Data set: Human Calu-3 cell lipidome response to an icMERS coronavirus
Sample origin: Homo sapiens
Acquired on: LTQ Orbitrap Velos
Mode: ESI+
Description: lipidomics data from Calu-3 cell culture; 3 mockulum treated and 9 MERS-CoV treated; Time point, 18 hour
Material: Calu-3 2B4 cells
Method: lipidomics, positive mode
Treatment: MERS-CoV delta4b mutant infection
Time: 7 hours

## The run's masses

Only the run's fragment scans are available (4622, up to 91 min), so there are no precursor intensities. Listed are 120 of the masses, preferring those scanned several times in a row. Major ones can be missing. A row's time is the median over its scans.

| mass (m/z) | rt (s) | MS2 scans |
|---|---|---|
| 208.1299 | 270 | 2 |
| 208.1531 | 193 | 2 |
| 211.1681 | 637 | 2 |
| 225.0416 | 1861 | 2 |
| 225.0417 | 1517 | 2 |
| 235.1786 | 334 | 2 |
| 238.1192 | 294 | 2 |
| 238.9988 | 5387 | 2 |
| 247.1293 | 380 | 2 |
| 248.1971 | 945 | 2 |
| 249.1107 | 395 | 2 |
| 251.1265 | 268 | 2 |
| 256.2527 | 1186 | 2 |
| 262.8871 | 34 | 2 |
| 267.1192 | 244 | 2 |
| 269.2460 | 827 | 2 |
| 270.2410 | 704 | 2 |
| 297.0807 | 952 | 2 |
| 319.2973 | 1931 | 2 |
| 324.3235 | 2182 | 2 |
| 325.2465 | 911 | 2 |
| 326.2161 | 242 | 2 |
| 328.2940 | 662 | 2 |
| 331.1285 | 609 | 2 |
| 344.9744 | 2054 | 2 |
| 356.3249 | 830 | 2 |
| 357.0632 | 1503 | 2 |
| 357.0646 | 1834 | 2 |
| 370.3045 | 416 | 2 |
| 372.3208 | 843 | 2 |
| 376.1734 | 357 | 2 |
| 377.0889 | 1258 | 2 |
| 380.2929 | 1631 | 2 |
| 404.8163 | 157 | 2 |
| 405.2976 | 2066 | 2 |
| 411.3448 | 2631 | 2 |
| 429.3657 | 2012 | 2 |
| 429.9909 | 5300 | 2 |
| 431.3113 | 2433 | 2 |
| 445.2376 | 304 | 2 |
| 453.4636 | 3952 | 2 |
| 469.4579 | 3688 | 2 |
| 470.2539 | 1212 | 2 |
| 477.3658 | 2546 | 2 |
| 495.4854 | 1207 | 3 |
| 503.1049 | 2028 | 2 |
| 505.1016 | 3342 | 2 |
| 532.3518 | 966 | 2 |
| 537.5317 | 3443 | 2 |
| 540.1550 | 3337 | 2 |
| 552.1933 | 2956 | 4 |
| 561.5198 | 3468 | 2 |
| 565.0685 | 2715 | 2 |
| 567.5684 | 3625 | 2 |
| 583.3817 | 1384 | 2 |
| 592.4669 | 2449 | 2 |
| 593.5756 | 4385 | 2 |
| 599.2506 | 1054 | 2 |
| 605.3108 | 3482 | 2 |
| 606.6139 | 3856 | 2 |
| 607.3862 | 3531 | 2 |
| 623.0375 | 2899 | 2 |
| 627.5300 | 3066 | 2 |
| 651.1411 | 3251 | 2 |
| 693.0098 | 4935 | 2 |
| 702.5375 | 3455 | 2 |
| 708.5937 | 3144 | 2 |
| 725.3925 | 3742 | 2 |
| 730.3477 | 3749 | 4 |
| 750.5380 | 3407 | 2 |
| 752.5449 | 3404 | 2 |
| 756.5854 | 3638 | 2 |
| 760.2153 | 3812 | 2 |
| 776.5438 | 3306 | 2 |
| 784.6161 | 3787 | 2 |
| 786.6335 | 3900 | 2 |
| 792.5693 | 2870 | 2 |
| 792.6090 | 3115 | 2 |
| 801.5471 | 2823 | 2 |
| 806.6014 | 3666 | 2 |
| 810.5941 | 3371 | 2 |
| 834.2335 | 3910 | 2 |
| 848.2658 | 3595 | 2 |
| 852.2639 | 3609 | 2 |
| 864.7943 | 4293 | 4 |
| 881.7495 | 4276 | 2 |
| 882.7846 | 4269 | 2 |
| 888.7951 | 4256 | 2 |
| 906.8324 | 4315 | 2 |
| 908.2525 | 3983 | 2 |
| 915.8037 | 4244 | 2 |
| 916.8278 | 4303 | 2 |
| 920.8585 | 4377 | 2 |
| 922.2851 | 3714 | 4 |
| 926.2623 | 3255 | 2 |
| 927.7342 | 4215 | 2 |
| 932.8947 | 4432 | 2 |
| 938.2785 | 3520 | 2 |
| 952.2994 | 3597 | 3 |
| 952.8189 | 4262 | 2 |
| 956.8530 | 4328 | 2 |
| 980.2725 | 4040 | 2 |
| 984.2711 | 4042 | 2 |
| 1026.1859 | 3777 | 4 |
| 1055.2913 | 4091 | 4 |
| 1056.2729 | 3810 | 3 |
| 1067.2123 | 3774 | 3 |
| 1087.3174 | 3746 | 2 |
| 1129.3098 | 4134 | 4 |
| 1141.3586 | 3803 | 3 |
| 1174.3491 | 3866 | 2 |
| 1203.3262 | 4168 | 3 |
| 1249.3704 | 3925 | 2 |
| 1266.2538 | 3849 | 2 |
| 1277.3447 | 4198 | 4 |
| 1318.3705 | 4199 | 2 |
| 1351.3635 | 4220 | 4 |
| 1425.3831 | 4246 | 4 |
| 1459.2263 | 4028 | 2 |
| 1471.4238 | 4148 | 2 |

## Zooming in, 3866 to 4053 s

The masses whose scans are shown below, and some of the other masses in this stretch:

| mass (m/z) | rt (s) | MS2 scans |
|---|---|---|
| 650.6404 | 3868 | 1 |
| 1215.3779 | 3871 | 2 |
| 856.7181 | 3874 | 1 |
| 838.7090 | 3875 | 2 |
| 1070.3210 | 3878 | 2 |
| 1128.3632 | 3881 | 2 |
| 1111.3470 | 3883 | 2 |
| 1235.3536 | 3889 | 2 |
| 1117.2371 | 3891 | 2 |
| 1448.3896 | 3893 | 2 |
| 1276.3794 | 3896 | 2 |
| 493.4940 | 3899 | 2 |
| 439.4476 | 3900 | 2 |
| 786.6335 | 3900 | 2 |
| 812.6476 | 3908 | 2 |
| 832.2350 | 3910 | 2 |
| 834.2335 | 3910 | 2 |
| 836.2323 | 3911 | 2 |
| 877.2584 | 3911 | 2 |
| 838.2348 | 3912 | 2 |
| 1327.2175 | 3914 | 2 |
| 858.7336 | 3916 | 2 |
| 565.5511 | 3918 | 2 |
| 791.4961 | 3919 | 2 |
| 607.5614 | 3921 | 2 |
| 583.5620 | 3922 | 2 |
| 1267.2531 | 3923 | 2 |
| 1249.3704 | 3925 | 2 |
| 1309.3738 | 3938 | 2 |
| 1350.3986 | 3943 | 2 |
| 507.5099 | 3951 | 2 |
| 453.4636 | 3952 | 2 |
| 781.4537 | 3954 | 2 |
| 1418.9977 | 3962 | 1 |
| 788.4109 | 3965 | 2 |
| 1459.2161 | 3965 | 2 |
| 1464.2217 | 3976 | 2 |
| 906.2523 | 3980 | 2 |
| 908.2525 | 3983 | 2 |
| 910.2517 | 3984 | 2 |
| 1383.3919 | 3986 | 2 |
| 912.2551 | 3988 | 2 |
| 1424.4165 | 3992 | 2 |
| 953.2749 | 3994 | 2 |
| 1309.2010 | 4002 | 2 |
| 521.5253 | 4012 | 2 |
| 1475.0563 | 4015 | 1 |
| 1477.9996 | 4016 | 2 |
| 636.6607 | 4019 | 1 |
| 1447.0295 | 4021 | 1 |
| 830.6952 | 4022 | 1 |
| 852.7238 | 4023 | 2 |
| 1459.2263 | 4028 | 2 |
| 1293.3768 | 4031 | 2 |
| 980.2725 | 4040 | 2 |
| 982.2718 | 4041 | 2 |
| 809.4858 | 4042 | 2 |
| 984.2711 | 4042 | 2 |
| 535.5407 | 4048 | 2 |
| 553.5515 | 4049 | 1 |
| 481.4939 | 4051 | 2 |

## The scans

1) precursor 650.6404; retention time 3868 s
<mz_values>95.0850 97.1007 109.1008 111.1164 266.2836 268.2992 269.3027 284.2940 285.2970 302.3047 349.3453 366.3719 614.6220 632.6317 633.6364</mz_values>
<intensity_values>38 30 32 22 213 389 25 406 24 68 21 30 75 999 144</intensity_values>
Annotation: Tentatively the lipid Cer 42:1;O2 (C42H83NO3, [M+H]+). Confidence 0.66.
Annotated peaks: 266.2836: C18H36N+; 268.2992: C18H38N+; 284.2940: C18H38NO+; 302.3047: C18H40NO2+; 614.6220: C42H80NO+; 632.6317: C42H82NO2+

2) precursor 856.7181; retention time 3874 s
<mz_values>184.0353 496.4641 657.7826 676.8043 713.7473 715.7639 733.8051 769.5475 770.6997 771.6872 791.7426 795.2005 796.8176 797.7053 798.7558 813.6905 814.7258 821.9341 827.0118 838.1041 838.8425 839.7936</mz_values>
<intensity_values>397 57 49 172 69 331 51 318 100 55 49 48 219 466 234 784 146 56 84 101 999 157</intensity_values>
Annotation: Ion formula probably C50H98NO9+. This scan alone may not settle the call. Some main peaks are unassigned, so the spectrum may be mixed.

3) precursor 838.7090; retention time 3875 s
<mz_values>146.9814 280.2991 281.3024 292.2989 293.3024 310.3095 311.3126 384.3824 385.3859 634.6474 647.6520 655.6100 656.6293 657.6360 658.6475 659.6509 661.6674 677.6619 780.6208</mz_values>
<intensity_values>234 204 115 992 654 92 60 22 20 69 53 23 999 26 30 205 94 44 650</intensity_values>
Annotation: Tentatively the lipid HexCer 44:2;O2 (C50H95NO8, [M+H]+). Confidence 0.57.
Annotated peaks: 280.2991: C19H38N+; 292.2989: C20H38N+; 310.3095: C20H40NO+; 634.6474: C42H84NO2+

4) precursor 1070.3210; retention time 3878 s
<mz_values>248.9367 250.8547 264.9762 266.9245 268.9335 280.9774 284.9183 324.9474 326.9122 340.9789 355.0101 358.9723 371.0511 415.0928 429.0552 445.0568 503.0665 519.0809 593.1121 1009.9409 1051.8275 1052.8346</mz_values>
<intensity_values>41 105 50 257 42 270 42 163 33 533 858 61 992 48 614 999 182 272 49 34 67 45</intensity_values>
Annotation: Reads as siloxane background ion. This scan alone may not settle the call. Confidence 0.93.

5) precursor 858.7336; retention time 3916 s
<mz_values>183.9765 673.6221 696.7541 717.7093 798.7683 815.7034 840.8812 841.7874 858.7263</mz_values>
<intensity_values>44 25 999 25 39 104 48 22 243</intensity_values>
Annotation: Ion formula probably C50H100NO9+. This scan alone may not settle the call.

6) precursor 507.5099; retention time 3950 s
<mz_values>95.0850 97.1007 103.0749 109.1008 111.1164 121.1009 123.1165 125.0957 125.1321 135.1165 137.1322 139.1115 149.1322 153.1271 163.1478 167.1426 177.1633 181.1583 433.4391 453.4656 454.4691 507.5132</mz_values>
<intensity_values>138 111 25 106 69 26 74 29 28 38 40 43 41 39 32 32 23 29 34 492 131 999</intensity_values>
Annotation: Ion formula probably C34H67O2+. Confidence 0.52.
Annotated peaks: 95.0850: C7H11+; 97.1007: C7H13+; 103.0749: C5H11O2+; 109.1008: C8H13+; 111.1164: C8H15+; 121.1009: C9H13+; 123.1165: C9H15+; 125.0957: C8H13O+; 125.1321: C9H17+; 135.1165: C10H15+; 137.1322: C10H17+; 139.1115: C9H15O+; 149.1322: C11H17+; 153.1271: C10H17O+; 163.1478: C12H19+; 167.1426: C11H19O+; 177.1633: C13H21+; 181.1583: C12H21O+; 433.4391: C30H57O+; 453.4656: C30H61O2+; 507.5132: precursor

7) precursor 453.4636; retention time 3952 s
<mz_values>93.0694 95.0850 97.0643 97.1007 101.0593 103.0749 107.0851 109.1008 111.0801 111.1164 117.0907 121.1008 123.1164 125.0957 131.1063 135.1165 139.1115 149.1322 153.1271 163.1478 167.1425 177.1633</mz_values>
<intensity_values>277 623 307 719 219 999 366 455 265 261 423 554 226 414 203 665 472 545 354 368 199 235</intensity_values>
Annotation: Ion formula probably C30H61O2+. Confidence 0.81. Class: Fatty Acyls.
Annotated peaks: 93.0694: C7H9+; 95.0850: C7H11+; 97.0643: C6H9O+; 97.1007: C7H13+; 101.0593: C5H9O2+; 103.0749: C5H11O2+; 107.0851: C8H11+; 109.1008: C8H13+; 111.0801: C7H11O+; 111.1164: C8H15+; 117.0907: C6H13O2+; 121.1008: C9H13+; 123.1164: C9H15+; 125.0957: C8H13O+; 131.1063: C7H15O2+; 135.1165: C10H15+; 139.1115: C9H15O+; 149.1322: C11H17+; 153.1271: C10H17O+; 163.1478: C12H19+; 167.1425: C11H19O+; 177.1633: C13H21+

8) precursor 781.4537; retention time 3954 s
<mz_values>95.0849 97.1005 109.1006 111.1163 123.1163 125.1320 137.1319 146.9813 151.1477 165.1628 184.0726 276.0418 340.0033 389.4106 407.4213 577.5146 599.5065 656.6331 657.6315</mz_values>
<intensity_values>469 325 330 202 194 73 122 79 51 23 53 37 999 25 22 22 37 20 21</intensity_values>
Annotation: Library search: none. Formula: undetermined. Small ions: 151.1477 C11H19+, 137.1319 C10H17+, 125.1320 C9H17+, 123.1163 C9H15+, 111.1163 C8H15+, 109.1006 C8H13+, 97.1005 C7H13+, 95.0849 C7H11+.

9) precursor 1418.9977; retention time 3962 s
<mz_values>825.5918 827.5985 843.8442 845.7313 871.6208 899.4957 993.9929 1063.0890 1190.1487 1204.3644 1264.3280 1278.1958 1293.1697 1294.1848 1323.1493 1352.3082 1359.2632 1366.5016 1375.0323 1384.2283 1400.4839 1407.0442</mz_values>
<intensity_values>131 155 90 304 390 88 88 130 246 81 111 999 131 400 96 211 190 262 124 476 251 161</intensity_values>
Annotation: Ion formula probably C77H146NO17P2+. Some main peaks are unassigned, so the spectrum may be mixed.

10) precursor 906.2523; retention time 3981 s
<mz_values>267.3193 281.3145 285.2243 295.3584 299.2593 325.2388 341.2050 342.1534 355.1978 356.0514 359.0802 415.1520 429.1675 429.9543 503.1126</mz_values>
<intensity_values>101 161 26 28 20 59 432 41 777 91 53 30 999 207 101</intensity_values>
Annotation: Reads as siloxane background ion. This scan alone may not settle the call. Confidence 0.93.

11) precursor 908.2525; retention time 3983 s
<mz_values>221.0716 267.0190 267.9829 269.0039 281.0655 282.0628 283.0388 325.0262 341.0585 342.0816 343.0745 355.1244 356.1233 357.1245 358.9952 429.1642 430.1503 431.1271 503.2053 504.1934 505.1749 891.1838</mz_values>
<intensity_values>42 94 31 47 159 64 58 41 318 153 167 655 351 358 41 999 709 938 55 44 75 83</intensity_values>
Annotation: Reads as siloxane background ion. This scan alone may not settle the call. Confidence 0.93.

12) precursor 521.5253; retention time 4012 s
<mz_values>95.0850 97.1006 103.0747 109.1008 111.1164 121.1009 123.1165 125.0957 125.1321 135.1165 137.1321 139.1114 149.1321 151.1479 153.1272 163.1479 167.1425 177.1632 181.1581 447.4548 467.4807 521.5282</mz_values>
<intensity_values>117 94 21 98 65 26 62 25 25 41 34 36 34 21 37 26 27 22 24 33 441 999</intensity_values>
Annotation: Reads as inorganic or metal-containing ion. This scan alone may not settle the call. Confidence 0.78.

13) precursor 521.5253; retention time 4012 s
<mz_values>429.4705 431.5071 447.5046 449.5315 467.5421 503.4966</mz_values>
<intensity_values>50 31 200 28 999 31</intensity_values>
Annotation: Reads as inorganic or metal-containing ion. This scan alone may not settle the call. Confidence 0.78.

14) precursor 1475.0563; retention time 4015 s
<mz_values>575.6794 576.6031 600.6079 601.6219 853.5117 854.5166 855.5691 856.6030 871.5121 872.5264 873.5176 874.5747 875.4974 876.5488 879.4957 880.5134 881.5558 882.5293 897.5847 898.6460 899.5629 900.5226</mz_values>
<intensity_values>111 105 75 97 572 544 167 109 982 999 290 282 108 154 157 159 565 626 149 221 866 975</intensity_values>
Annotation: Ion formula probably C81H152NO17P2+. The selected precursor is its M+2 isotope peak.

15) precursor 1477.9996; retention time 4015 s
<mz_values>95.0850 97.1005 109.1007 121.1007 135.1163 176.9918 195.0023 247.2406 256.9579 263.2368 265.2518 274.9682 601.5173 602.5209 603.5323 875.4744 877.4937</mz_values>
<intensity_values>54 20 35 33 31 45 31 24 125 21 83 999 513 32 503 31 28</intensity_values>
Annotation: Tentatively the lipid CL 72:5 (C81H148O17P2, [M+Na]+). Confidence 0.58.
Annotated peaks: 95.0850: C7H11+; 176.9918: C3H7NaO5P+; 256.9579: C3H8NaO8P2+; 265.2518: C18H33O+; 274.9682: C3H10NaO9P2+

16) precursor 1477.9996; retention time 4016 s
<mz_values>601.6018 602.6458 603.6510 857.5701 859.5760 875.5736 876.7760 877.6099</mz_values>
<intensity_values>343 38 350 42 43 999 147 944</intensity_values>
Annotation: Ion formula probably C81H148NaO17P2+. This scan alone may not settle the call. Some main peaks are unassigned, so the spectrum may be mixed.

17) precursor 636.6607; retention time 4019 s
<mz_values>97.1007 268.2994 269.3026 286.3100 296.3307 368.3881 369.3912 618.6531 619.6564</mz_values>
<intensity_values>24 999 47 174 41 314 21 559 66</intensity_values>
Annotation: Tentatively N-[(2S,3R)-3-hydroxyoctadecan-2-yl]tetracosanamide, CCCCCCCCCCCCCCCCCCCCCCCC(=O)NC(C)C(O)CCCCCCCCCCCCCCC or a related isomer (C42H85NO2, [M+H]+). Confidence 0.53.
Annotated peaks: 268.2994: C18H38N+; 286.3100: C18H40NO+; 296.3307: C20H42N+; 368.3881: C24H50NO+; 618.6531: C42H84NO+

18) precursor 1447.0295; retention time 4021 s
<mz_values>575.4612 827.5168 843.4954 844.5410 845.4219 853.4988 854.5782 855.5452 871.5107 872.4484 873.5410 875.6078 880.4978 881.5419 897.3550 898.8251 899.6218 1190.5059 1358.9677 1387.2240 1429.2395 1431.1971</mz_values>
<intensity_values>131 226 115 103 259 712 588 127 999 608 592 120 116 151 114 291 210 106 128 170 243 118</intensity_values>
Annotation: Ion formula probably C79H150NO17P2+. Some main peaks are unassigned, so the spectrum may be mixed.

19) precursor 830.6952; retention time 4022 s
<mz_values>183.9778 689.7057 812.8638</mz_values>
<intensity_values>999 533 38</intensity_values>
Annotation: Ion formula probably C48H97NO7P+. This ion alone may not settle the call.

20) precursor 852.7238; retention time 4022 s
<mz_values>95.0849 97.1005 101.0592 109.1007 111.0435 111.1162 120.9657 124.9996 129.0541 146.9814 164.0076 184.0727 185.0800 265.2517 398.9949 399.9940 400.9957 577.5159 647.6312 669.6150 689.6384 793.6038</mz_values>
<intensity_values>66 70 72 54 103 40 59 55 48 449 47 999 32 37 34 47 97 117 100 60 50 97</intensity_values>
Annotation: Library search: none. Formula: undetermined. Small ions: 111.0435 C6H7O2+, 109.1007 C8H13+, 101.0592 C5H9O2+, 97.1005 C7H13+, 95.0849 C7H11+.

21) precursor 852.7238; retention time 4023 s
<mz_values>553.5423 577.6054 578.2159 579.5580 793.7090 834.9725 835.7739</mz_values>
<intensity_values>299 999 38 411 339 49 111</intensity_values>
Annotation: Ion formula probably C51H98NO8+. This scan alone may not settle the call.

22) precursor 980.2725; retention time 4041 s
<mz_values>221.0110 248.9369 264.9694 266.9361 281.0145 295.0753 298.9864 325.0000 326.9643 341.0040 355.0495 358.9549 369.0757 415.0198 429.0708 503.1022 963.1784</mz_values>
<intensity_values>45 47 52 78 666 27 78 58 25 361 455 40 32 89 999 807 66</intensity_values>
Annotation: Reads as siloxane background ion. This scan alone may not settle the call. Confidence 0.93.

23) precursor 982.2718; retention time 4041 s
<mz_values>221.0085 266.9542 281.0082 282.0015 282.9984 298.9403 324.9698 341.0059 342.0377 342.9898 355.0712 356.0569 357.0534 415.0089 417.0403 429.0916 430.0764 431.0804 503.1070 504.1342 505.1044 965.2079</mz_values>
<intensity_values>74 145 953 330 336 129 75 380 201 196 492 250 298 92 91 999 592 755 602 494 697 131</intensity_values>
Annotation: Reads as siloxane background ion. This scan alone may not settle the call. Confidence 0.93.

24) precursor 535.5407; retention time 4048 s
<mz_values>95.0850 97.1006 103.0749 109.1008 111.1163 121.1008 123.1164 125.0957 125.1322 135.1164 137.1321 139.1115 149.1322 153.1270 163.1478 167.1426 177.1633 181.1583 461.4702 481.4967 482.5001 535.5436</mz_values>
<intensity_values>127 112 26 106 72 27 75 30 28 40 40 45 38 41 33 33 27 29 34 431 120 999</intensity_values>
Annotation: Reads as inorganic or metal-containing ion. This scan alone may not settle the call. Confidence 0.78.

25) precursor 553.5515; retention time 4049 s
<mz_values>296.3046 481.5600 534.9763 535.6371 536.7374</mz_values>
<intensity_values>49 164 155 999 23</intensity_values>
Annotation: Reads as inorganic or metal-containing ion. Confidence 0.65.

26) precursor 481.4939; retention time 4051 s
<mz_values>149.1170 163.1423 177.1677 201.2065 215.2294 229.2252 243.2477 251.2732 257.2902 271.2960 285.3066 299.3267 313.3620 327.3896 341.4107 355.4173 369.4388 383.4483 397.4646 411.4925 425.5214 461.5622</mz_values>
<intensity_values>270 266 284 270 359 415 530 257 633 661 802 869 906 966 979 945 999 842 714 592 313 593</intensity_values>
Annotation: Ion formula probably C32H65O2+. This scan alone may not settle the call. Some main peaks are unassigned, so the spectrum may be mixed.

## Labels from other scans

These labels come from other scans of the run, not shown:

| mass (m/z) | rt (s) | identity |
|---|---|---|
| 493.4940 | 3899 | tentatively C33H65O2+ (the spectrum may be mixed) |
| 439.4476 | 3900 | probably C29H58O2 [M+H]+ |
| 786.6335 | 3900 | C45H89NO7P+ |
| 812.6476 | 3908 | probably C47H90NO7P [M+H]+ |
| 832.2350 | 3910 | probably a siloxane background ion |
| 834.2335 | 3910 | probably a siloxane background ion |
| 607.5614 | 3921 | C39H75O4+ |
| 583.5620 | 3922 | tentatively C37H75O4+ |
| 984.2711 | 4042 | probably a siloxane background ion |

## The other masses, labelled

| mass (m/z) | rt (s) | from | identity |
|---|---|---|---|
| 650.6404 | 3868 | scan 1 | tentatively Cer 42:1;O2, C42H83NO3 [M+H]+ |
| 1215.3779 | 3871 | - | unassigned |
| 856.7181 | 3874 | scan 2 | tentatively C50H98NO9+ (the spectrum may be mixed) |
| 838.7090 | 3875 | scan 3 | tentatively HexCer 44:2;O2, C50H95NO8 [M+H]+ |
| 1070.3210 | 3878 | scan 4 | probably a siloxane background ion |
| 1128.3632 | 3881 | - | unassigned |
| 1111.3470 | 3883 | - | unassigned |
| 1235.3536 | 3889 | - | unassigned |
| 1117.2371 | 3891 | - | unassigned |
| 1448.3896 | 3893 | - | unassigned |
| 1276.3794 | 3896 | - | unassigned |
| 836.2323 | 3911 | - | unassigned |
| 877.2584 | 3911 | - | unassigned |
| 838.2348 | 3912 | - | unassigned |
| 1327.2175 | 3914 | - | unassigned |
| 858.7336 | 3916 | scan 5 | tentatively C50H100NO9+ |
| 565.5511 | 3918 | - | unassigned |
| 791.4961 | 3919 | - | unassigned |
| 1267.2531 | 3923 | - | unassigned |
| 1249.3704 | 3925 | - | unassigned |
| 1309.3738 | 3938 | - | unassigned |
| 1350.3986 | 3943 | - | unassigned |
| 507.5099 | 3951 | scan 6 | tentatively C34H67O2+ |
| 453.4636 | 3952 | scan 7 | tentatively C30H61O2+ |
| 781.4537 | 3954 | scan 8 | unassigned |
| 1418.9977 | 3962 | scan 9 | tentatively C77H146NO17P2+ (the spectrum may be mixed) |
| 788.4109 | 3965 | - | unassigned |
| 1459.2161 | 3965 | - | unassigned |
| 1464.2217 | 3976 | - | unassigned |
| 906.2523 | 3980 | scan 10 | probably a siloxane background ion |
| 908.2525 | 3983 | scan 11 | probably a siloxane background ion |
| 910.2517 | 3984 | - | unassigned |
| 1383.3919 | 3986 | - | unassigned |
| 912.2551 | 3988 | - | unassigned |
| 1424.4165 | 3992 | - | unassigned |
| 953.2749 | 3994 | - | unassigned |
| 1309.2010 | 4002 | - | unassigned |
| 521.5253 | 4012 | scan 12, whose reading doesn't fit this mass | unassigned |
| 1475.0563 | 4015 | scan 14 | perhaps an isotope peak of C81H152NO17P2+ |
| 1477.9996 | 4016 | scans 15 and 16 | tentatively CL 72:5, C81H148O17P2 [M+Na]+ |
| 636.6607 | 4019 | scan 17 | tentatively N-[(2S,3R)-3-hydroxyoctadecan-2-yl]tetracosanamide or an isomer, C42H85NO2 [M+H]+ |
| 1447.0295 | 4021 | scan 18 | tentatively C79H150NO17P2+ (the spectrum may be mixed) |
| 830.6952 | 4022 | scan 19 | tentatively C48H97NO7P+ |
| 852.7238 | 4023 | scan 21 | tentatively C51H98NO8+ |
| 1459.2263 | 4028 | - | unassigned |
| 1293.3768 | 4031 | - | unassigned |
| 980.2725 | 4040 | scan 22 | probably a siloxane background ion |
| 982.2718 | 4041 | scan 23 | probably a siloxane background ion |
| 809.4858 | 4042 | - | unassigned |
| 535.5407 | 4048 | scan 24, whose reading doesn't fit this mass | unassigned |
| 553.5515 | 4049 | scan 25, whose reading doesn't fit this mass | unassigned |
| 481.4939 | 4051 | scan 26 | tentatively C32H65O2+ (the spectrum may be mixed) |